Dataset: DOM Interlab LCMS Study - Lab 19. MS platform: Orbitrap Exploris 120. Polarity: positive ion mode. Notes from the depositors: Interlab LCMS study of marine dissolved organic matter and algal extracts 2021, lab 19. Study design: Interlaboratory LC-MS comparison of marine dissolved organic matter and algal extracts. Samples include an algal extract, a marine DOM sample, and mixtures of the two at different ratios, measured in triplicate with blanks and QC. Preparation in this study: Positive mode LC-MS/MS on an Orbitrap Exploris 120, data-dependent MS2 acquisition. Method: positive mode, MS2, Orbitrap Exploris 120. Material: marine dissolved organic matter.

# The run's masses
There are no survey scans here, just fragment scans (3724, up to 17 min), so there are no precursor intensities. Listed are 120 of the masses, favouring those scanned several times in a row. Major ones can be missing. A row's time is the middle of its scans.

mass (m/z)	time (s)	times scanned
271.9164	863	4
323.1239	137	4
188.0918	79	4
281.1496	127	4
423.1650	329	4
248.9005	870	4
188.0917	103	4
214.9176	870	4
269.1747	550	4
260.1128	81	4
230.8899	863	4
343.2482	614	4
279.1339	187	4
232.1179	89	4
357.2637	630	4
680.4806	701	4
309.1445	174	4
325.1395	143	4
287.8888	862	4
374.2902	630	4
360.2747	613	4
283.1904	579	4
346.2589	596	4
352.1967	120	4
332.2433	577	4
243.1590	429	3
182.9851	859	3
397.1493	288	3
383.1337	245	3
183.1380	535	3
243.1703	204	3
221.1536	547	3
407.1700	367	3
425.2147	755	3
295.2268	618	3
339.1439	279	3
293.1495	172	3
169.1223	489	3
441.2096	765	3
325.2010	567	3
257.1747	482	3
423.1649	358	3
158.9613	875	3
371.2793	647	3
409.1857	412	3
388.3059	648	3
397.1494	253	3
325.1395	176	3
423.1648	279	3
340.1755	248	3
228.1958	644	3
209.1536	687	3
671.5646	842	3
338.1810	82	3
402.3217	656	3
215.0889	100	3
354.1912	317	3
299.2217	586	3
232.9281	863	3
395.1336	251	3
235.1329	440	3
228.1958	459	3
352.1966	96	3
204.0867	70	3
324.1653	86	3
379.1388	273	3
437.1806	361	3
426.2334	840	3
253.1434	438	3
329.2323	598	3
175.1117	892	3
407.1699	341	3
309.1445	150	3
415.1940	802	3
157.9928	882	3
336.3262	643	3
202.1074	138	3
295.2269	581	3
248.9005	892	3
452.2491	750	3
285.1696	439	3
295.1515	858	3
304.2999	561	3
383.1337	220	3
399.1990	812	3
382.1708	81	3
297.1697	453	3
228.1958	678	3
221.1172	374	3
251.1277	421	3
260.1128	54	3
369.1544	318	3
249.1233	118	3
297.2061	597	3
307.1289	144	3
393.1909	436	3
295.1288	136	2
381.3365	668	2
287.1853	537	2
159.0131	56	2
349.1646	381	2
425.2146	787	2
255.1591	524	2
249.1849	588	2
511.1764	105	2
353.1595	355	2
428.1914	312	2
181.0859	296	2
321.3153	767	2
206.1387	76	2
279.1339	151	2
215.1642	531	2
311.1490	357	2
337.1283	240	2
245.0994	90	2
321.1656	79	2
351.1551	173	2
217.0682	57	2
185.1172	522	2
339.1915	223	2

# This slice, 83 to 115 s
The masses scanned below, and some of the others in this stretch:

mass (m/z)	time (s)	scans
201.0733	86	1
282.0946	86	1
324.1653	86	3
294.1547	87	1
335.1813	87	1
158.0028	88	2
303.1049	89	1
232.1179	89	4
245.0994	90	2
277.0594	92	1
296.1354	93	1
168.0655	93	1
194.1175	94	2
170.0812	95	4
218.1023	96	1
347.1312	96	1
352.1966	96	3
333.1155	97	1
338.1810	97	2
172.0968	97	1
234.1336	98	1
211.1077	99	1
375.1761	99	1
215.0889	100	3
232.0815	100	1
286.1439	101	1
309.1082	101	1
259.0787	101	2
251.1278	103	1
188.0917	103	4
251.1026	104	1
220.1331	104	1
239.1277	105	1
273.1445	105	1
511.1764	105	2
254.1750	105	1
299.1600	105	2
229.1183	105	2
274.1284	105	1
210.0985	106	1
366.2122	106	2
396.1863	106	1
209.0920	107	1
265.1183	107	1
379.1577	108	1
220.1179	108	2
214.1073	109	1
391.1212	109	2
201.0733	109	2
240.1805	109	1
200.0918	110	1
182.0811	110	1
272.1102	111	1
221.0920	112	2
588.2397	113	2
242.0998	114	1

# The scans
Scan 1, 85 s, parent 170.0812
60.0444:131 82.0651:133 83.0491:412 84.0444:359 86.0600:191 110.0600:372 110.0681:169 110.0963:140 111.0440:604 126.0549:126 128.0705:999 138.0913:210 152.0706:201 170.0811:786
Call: Ion formula C8H12NO3+; adduct and structure open.
Peak formulas, by exact mass: 60.0444 = C2H6NO+ | 82.0651 = C5H8N+ (loss of C3H4O3) | 83.0491 = C5H7O+ (loss of C3H5NO2) | 84.0444 = C4H6NO+ (loss of C4H6O2) | 86.0600 = C4H8NO+ (loss of C4H4O2) | 110.0600 = C6H8NO+ (loss of C2H4O2) | 111.0440 = C6H7O2+ (loss of C2H5NO) | 126.0549 = C6H8NO2+ (loss of C2H4O) | 128.0705 = C6H10NO2+ (loss of C2H2O) | 152.0706 = C8H10NO2+ (loss of H2O) | 170.0811 = precursor

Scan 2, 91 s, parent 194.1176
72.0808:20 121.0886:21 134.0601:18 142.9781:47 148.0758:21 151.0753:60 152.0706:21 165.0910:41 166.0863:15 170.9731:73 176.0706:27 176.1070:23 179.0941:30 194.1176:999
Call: Ion C11H16NO2+, likely [M+H]+ of C11H15NO2; structure open.
Peak formulas, by exact mass: 72.0808 = C4H10N+ | 134.0601 = C8H8NO+ (loss of C3H8O) | 148.0758 = C9H10NO+ (loss of C2H6O) | 151.0753 = C9H11O2+ (loss of C2H5N) | 152.0706 = C8H10NO2+ (loss of C3H6) | 165.0910 = C10H13O2+ (loss of CH3N) | 166.0863 = C9H12NO2+ (loss of C2H4) | 176.1070 = C11H14NO+ (loss of H2O) | 179.0941 = C10H13NO2+• | 194.1176 = precursor

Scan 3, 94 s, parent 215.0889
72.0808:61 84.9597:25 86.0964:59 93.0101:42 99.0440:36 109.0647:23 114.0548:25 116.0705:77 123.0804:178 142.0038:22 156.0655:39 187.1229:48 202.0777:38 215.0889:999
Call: By mass alone: 156.0655 C7H10NO3+, 72.0808 C4H10N+. Formula: undetermined. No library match.

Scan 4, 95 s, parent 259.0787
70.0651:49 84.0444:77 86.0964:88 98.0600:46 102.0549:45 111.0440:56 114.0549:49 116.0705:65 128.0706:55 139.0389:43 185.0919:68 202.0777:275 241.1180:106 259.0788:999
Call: By mass alone: 128.0706 C6H10NO2+, 116.0705 C5H10NO2+, 114.0549 C5H8NO2+, 102.0549 C4H8NO2+, 98.0600 C5H8NO+, 84.0444 C4H6NO+, 70.0651 C4H8N+. Often a marker: 84.0444 (glutamate or glutamine fragment), 70.0651 (proline immonium); isomers are possible. Formula: undetermined. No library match.

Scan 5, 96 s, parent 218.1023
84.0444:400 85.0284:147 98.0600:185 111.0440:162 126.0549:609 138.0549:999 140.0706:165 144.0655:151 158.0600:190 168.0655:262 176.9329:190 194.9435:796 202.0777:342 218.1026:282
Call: Ion formula C9H16NO5+; adduct and structure open.
Peak formulas, by exact mass: 84.0444 = C4H6NO+ | 85.0284 = C4H5O2+ | 98.0600 = C5H8NO+ | 111.0440 = C6H7O2+ | 126.0549 = C6H8NO2+ (loss of C3H8O3) | 138.0549 = C7H8NO2+ | 140.0706 = C7H10NO2+ (loss of C2H6O3) | 144.0655 = C6H10NO3+ (loss of C3H6O2) | 168.0655 = C8H10NO3+ | 218.1026 = precursor

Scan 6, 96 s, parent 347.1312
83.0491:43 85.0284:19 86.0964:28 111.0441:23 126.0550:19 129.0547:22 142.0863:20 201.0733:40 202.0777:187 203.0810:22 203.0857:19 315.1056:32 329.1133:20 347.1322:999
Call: Neutral losses: CH4O to 315.1056, C6H10O4 to 201.0733. By mass alone: 142.0863 C7H12NO2+, 129.0547 C6H9O3+, 126.0550 C6H8NO2+, 111.0441 C6H7O2+, 86.0964 C5H12N+, 85.0284 C4H5O2+, 83.0491 C5H7O+. Often a marker: 86.0964 (leucine or isoleucine immonium); isomers are possible. Formula: undetermined. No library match.

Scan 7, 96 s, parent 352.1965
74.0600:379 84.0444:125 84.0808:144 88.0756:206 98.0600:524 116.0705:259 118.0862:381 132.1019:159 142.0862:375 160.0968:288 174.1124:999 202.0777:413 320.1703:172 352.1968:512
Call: Ion C15H30NO8+, likely [M+H]+ of C15H29NO8; structure open. Likely class: Organooxygen compounds.
Peak formulas, by exact mass: 74.0600 = C3H8NO+ | 84.0444 = C4H6NO+ | 84.0808 = C5H10N+ | 88.0756 = C4H10NO+ | 98.0600 = C5H8NO+ | 116.0705 = C5H10NO2+ | 118.0862 = C5H12NO2+ | 132.1019 = C6H14NO2+ | 142.0862 = C7H12NO2+ | 160.0968 = C7H14NO3+ | 174.1124 = C8H16NO3+ | 320.1703 = C14H26NO7+ (loss of CH4O) | 352.1968 = precursor

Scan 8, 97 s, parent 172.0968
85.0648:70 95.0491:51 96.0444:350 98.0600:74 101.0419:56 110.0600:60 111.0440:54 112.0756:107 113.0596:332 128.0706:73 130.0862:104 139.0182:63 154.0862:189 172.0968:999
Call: Ion formula C8H14NO3+; adduct and structure open.
Peak formulas, by exact mass: 85.0648 = C5H9O+ (loss of C3H5NO2) | 95.0491 = C6H7O+ (loss of C2H7NO2) | 96.0444 = C5H6NO+ (loss of C3H8O2) | 98.0600 = C5H8NO+ (loss of C3H6O2) | 110.0600 = C6H8NO+ (loss of C2H6O2) | 111.0440 = C6H7O2+ (loss of C2H7NO) | 112.0756 = C6H10NO+ (loss of C2H4O2) | 113.0596 = C6H9O2+ (loss of C2H5NO) | 128.0706 = C6H10NO2+ (loss of C2H4O) | 130.0862 = C6H12NO2+ (loss of C2H2O) | 154.0862 = C8H12NO2+ (loss of H2O) | 172.0968 = precursor

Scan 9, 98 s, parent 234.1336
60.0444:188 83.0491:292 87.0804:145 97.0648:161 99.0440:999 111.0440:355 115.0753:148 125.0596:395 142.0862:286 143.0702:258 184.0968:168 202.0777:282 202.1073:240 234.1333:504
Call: Ion C10H20NO5+, likely [M+H]+ of C10H19NO5; structure open.
Peak formulas, by exact mass: 60.0444 = C2H6NO+ | 83.0491 = C5H7O+ | 87.0804 = C5H11O+ | 97.0648 = C6H9O+ | 99.0440 = C5H7O2+ | 111.0440 = C6H7O2+ | 115.0753 = C6H11O2+ | 125.0596 = C7H9O2+ | 142.0862 = C7H12NO2+ (loss of C3H8O3) | 143.0702 = C7H11O3+ (loss of C3H9NO2) | 184.0968 = C9H14NO3+ | 202.1073 = C9H16NO4+ (loss of CH4O) | 234.1333 = precursor

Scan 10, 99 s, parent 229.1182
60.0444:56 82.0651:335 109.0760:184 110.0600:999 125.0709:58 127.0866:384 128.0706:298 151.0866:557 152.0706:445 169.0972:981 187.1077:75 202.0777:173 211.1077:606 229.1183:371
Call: Ion formula C10H17N2O4+; adduct and structure open.
Peak formulas, by exact mass: 60.0444 = C2H6NO+ | 82.0651 = C5H8N+ | 109.0760 = C6H9N2+ | 110.0600 = C6H8NO+ | 125.0709 = C6H9N2O+ | 127.0866 = C6H11N2O+ | 128.0706 = C6H10NO2+ | 151.0866 = C8H11N2O+ (loss of C2H6O3) | 152.0706 = C8H10NO2+ (loss of C2H7NO2) | 169.0972 = C8H13N2O2+ (loss of C2H4O2) | 187.1077 = C8H15N2O3+ (loss of C2H2O) | 211.1077 = C10H15N2O3+ (loss of H2O) | 229.1183 = precursor
Chance of each structure for C10H18N2O5 [M+H-H2O]+: 5% CC(=O)NC1C(O)OC(C)C(O)C1NC(C)=O | 5% 2,4-diacetamido-2,4,6-trideoxy-altrose, CC(=O)NC1C(C)OC(O)C(NC(C)=O)C1O | 90% other

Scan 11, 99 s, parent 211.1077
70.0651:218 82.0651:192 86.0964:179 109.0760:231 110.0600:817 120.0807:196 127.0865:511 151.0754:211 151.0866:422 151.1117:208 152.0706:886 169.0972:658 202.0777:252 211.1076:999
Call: Ion formula C10H15N2O3+; adduct and structure open.
Peak formulas, by exact mass: 70.0651 = C4H8N+ | 82.0651 = C5H8N+ | 86.0964 = C5H12N+ | 109.0760 = C6H9N2+ | 110.0600 = C6H8NO+ | 120.0807 = C8H10N+ (loss of C2H5NO3) | 127.0865 = C6H11N2O+ (loss of C4H4O2) | 151.0754 = C9H11O2+ (loss of CH4N2O) | 151.0866 = C8H11N2O+ (loss of C2H4O2) | 152.0706 = C8H10NO2+ (loss of C2H5NO) | 169.0972 = C8H13N2O2+ (loss of C2H2O) | 211.1076 = precursor

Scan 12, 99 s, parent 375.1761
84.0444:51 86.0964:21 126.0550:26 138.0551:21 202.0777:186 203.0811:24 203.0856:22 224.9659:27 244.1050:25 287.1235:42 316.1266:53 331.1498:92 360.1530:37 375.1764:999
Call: Formula candidates: C16H27N2O8+, score 0.59. Under C16H27N2O8+: peaks explained: 331.1498 C14H23N2O7+, 287.1235 C12H19N2O6+, 138.0551 C7H8NO2+, 126.0550 C6H8NO2+, 86.0964 C5H12N+, 84.0444 C4H6NO+. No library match.

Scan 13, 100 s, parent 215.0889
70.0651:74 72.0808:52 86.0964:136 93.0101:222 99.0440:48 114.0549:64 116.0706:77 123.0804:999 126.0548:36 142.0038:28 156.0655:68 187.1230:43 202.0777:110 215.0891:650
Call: By mass alone: 156.0655 C7H10NO3+, 72.0808 C4H10N+, 70.0651 C4H8N+. Formula: undetermined. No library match.

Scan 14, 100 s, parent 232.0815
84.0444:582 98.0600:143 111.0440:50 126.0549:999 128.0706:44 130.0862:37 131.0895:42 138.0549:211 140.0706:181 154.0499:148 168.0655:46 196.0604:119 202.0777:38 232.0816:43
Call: Ion formula C9H14NO6+; adduct and structure open.
Peak formulas, by exact mass: 84.0444 = C4H6NO+ | 98.0600 = C5H8NO+ | 111.0440 = C6H7O2+ | 126.0549 = C6H8NO2+ | 128.0706 = C6H10NO2+ | 138.0549 = C7H8NO2+ (loss of C2H6O4) | 140.0706 = C7H10NO2+ (loss of C2H4O4) | 154.0499 = C7H8NO3+ (loss of C2H6O3) | 168.0655 = C8H10NO3+ (loss of CH2O2 + H2O) | 196.0604 = C9H10NO4+ (loss of 2 H2O) | 232.0816 = precursor

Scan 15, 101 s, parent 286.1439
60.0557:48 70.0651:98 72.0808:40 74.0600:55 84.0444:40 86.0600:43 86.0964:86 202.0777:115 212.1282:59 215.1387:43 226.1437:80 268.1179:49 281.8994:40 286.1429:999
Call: Ion C17H20NO3+, likely [M+H]+ of C17H19NO3; structure open.
Peak formulas, by exact mass: 70.0651 = C4H8N+ | 72.0808 = C4H10N+ | 74.0600 = C3H8NO+ | 84.0444 = C4H6NO+ | 86.0600 = C4H8NO+ | 86.0964 = C5H12N+ | 286.1429 = precursor

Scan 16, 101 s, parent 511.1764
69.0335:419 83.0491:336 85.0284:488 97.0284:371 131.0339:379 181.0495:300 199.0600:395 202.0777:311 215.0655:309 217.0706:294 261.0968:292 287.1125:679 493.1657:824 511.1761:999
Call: Neutral losses: H2O to 493.1657. By mass alone: 131.0339 C5H7O4+, 97.0284 C5H5O2+, 85.0284 C4H5O2+, 83.0491 C5H7O+, 69.0335 C4H5O+. Formula: undetermined. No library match.

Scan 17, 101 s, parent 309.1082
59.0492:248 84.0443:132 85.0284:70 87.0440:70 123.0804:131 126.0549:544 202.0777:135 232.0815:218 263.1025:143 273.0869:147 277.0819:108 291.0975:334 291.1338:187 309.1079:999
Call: Ion formula C14H17N2O6+; adduct and structure open.
Peak formulas, by exact mass: 59.0492 = C3H7O+ | 84.0443 = C4H6NO+ | 85.0284 = C4H5O2+ | 87.0440 = C4H7O2+ | 126.0549 = C6H8NO2+ | 232.0815 = C9H14NO6+ (loss of C5H3N) | 263.1025 = C13H15N2O4+ (loss of CH2O2) | 273.0869 = C14H13N2O4+ (loss of 2 H2O) | 277.0819 = C13H13N2O5+ (loss of CH4O) | 291.0975 = C14H15N2O5+ (loss of H2O) | 309.1079 = precursor
Chance of each structure for C14H16N2O6 [M+H]+: 10% Indicaxanthin, O=C([O-])C1=CC(=CC=[N+]2CCCC2C(=O)O)CC(C(=O)O)N1 | 90% other

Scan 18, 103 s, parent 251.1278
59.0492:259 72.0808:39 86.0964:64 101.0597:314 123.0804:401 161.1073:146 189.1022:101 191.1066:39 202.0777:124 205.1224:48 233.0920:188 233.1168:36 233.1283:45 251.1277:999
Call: Neutral losses: CH2O2 to 205.1224. By mass alone: 161.1073 C10H13N2+, 101.0597 C5H9O2+, 86.0964 C5H12N+, 72.0808 C4H10N+, 59.0492 C3H7O+. Often a marker: 86.0964 (leucine or isoleucine immonium); isomers are possible. Formula: undetermined. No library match.

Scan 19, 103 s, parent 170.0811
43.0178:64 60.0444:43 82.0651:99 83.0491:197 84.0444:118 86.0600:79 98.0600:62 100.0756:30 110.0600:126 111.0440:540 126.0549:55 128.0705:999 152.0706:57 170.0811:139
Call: Ion formula C8H12NO3+; adduct and structure open. May be an in-source fragment.
Peak formulas, by exact mass: 43.0178 = C2H3O+ | 60.0444 = C2H6NO+ | 82.0651 = C5H8N+ (loss of C3H4O3) | 83.0491 = C5H7O+ (loss of C3H5NO2) | 84.0444 = C4H6NO+ (loss of C4H6O2) | 86.0600 = C4H8NO+ (loss of C4H4O2) | 98.0600 = C5H8NO+ (loss of C3H4O2) | 110.0600 = C6H8NO+ (loss of C2H4O2) | 111.0440 = C6H7O2+ (loss of C2H5NO) | 126.0549 = C6H8NO2+ (loss of C2H4O) | 128.0705 = C6H10NO2+ (loss of C2H2O) | 152.0706 = C8H10NO2+ (loss of H2O) | 170.0811 = precursor

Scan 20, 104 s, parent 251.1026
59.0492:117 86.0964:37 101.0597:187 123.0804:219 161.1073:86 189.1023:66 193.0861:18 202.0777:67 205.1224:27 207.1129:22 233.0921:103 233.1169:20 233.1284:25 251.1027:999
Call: Ion formula C12H15N2O4+; adduct and structure open.
Peak formulas, by exact mass: 59.0492 = C3H7O+ | 101.0597 = C5H9O2+ | 161.1073 = C10H13N2+ (loss of C2H2O4) | 189.1023 = C11H13N2O+ (loss of CH2O3) | 193.0861 = C11H13O3+ (loss of CH2N2O) | 207.1129 = C11H15N2O2+ (loss of CO2) | 233.0921 = C12H13N2O3+ (loss of H2O) | 251.1027 = precursor

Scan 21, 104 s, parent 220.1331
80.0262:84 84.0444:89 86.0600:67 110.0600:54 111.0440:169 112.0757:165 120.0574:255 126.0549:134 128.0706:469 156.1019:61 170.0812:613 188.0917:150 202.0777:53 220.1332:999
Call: Ion C13H18NO2+, likely [M+H]+ of C13H17NO2; structure open.
Peak formulas, by exact mass: 80.0262 = C5H4O+• | 84.0444 = C4H6NO+ | 86.0600 = C4H8NO+ | 110.0600 = C6H8NO+ | 111.0440 = C6H7O2+ | 112.0757 = C6H10NO+ | 120.0574 = C8H8O+• | 126.0549 = C6H8NO2+ (loss of C7H10) | 128.0706 = C6H10NO2+ (loss of C7H8) | 156.1019 = C8H14NO2+ (loss of C5H4) | 220.1332 = precursor

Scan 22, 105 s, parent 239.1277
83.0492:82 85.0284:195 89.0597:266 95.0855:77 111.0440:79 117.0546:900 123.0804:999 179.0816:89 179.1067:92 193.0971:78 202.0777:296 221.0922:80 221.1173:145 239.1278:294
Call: Ion C13H19O4+, likely [M+H]+ of C13H18O4; structure open.
Peak formulas, by exact mass: 83.0492 = C5H7O+ | 85.0284 = C4H5O2+ | 89.0597 = C4H9O2+ | 95.0855 = C7H11+ | 111.0440 = C6H7O2+ | 117.0546 = C5H9O3+ | 179.1067 = C11H15O2+ (loss of C2H4O2) | 221.1173 = C13H17O3+ (loss of H2O) | 239.1278 = precursor

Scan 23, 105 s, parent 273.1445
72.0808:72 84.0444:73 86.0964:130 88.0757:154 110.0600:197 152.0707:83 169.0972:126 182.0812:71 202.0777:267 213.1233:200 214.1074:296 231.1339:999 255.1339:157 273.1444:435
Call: Ion formula C12H21N2O5+; adduct and structure open.
Peak formulas, by exact mass: 72.0808 = C4H10N+ | 84.0444 = C4H6NO+ | 86.0964 = C5H12N+ | 88.0757 = C4H10NO+ | 110.0600 = C6H8NO+ | 152.0707 = C8H10NO2+ | 169.0972 = C8H13N2O2+ | 182.0812 = C9H12NO3+ (loss of C3H9NO2) | 213.1233 = C10H17N2O3+ (loss of C2H4O2) | 214.1074 = C10H16NO4+ (loss of C2H5NO) | 231.1339 = C10H19N2O4+ (loss of C2H2O) | 255.1339 = C12H19N2O4+ (loss of H2O) | 273.1444 = precursor

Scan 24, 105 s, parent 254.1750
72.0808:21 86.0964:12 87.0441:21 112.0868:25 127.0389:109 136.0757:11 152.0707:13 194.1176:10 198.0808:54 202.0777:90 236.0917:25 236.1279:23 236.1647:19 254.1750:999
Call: Tentative composition C14H24NO3+.

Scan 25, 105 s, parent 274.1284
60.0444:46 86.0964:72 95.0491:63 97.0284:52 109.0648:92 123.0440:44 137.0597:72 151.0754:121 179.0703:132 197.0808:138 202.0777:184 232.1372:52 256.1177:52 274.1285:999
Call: Tentative composition C12H20NO6+.
Peak formulas, by exact mass: 60.0444 = C2H6NO+ | 86.0964 = C5H12N+ | 95.0491 = C6H7O+ | 97.0284 = C5H5O2+ | 109.0648 = C7H9O+ | 123.0440 = C7H7O2+ | 137.0597 = C8H9O2+ | 151.0754 = C9H11O2+ | 179.0703 = C10H11O3+ | 197.0808 = C10H13O4+ (loss of C2H7NO2) | 256.1177 = C12H18NO5+ (loss of H2O) | 274.1285 = precursor

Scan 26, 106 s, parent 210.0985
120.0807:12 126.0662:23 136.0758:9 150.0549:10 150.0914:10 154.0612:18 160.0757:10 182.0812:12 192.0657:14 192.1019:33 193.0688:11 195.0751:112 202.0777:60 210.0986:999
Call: Ion C8H12N5O2+, likely [M+H]+ of C8H11N5O2; structure open.
Peak formulas, by exact mass: 126.0662 = C5H8N3O+ (loss of C3H4N2O) | 154.0612 = C6H8N3O2+ (loss of C2H4N2) | 195.0751 = C7H9N5O2+• | 210.0986 = precursor

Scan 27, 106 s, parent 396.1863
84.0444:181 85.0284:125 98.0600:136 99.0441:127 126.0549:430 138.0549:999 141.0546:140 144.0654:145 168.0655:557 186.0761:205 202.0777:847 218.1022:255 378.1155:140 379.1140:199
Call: By mass alone: 168.0655 C8H10NO3+, 144.0654 C6H10NO3+, 141.0546 C7H9O3+, 138.0549 C7H8NO2+, 126.0549 C6H8NO2+, 99.0441 C5H7O2+, 98.0600 C5H8NO+, 85.0284 C4H5O2+, 84.0444 C4H6NO+. Often a marker: 84.0444 (glutamate or glutamine fragment); isomers are possible. Formula: undetermined. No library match.

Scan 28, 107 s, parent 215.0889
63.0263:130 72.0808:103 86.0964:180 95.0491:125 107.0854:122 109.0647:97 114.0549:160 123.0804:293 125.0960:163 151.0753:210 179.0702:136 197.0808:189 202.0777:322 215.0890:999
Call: By mass alone: 72.0808 C4H10N+. Formula: undetermined. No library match.

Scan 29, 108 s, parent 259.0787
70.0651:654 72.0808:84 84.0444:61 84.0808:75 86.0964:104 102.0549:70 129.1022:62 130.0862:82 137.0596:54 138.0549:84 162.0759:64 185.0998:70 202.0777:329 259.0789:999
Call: By mass alone: 138.0549 C7H8NO2+, 102.0549 C4H8NO2+, 84.0808 C5H10N+, 84.0444 C4H6NO+, 72.0808 C4H10N+, 70.0651 C4H8N+. Often a marker: 70.0651 (proline immonium); isomers are possible. Formula: undetermined. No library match.

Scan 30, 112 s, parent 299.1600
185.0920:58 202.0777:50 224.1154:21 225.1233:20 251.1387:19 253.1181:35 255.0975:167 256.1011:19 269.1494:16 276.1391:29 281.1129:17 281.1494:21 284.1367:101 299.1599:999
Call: Ion formula C14H23N2O5+; adduct and structure open.
Peak formulas, by exact mass: 185.0920 = C8H13N2O3+ | 224.1154 = C11H16N2O3+• | 225.1233 = C11H17N2O3+ (loss of C3H6O2) | 251.1387 = C13H19N2O3+ (loss of CH4O2) | 253.1181 = C12H17N2O4+ (loss of C2H6O) | 255.0975 = C11H15N2O5+ (loss of C3H8) | 269.1494 = C13H21N2O4+ (loss of CH2O) | 281.1494 = C14H21N2O4+ (loss of H2O) | 284.1367 = C13H20N2O5+• | 299.1599 = precursor

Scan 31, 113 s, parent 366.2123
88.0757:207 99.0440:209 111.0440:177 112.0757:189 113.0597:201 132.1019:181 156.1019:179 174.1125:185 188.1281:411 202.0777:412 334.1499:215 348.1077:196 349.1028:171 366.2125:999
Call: By mass alone: 174.1125 C8H16NO3+, 156.1019 C8H14NO2+, 132.1019 C6H14NO2+, 113.0597 C6H9O2+, 112.0757 C6H10NO+, 111.0440 C6H7O2+, 99.0440 C5H7O2+, 88.0757 C4H10NO+. Formula: undetermined. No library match.

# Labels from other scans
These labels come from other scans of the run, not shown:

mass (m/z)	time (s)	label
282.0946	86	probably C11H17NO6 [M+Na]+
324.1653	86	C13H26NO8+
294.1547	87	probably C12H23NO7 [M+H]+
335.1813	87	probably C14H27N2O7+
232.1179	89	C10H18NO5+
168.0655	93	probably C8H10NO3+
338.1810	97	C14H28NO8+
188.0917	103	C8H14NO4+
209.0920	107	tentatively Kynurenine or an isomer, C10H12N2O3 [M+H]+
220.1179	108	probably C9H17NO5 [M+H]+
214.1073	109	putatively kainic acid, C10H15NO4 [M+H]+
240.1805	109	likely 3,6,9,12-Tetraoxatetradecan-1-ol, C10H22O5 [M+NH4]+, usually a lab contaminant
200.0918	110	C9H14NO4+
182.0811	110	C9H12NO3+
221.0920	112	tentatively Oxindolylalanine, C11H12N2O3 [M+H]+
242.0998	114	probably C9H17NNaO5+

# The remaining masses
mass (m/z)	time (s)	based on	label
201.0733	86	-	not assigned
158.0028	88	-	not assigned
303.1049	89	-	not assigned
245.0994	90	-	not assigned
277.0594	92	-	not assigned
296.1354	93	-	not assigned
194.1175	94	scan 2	probably C11H15NO2 [M+H]+
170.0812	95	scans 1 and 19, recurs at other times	C8H12NO3+ (perhaps background, or a peak's tail)
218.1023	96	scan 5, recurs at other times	C9H16NO5+ (perhaps background, or a peak's tail)
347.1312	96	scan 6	not assigned
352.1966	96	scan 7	probably C15H29NO8 [M+H]+
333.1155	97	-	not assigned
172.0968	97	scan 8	C8H14NO3+
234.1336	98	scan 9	probably C10H19NO5 [M+H]+
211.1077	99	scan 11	C10H15N2O3+
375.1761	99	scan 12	not assigned
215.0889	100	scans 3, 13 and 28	not assigned
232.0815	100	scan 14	C9H14NO6+
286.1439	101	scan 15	probably C17H19NO3 [M+H]+
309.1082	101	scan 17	C14H17N2O6+
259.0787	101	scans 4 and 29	not assigned
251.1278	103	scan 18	not assigned
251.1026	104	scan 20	C12H15N2O4+
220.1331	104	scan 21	probably C13H17NO2 [M+H]+
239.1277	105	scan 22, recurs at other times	probably C13H18O4 [M+H]+ (perhaps background, or a peak's tail)
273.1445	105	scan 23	C12H21N2O5+
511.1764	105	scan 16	not assigned
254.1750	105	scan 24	tentatively C14H24NO3+
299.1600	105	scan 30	C14H23N2O5+
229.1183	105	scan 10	C10H17N2O4+
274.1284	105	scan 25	tentatively C12H20NO6+
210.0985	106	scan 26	probably C8H11N5O2 [M+H]+
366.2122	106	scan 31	not assigned
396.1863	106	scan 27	not assigned
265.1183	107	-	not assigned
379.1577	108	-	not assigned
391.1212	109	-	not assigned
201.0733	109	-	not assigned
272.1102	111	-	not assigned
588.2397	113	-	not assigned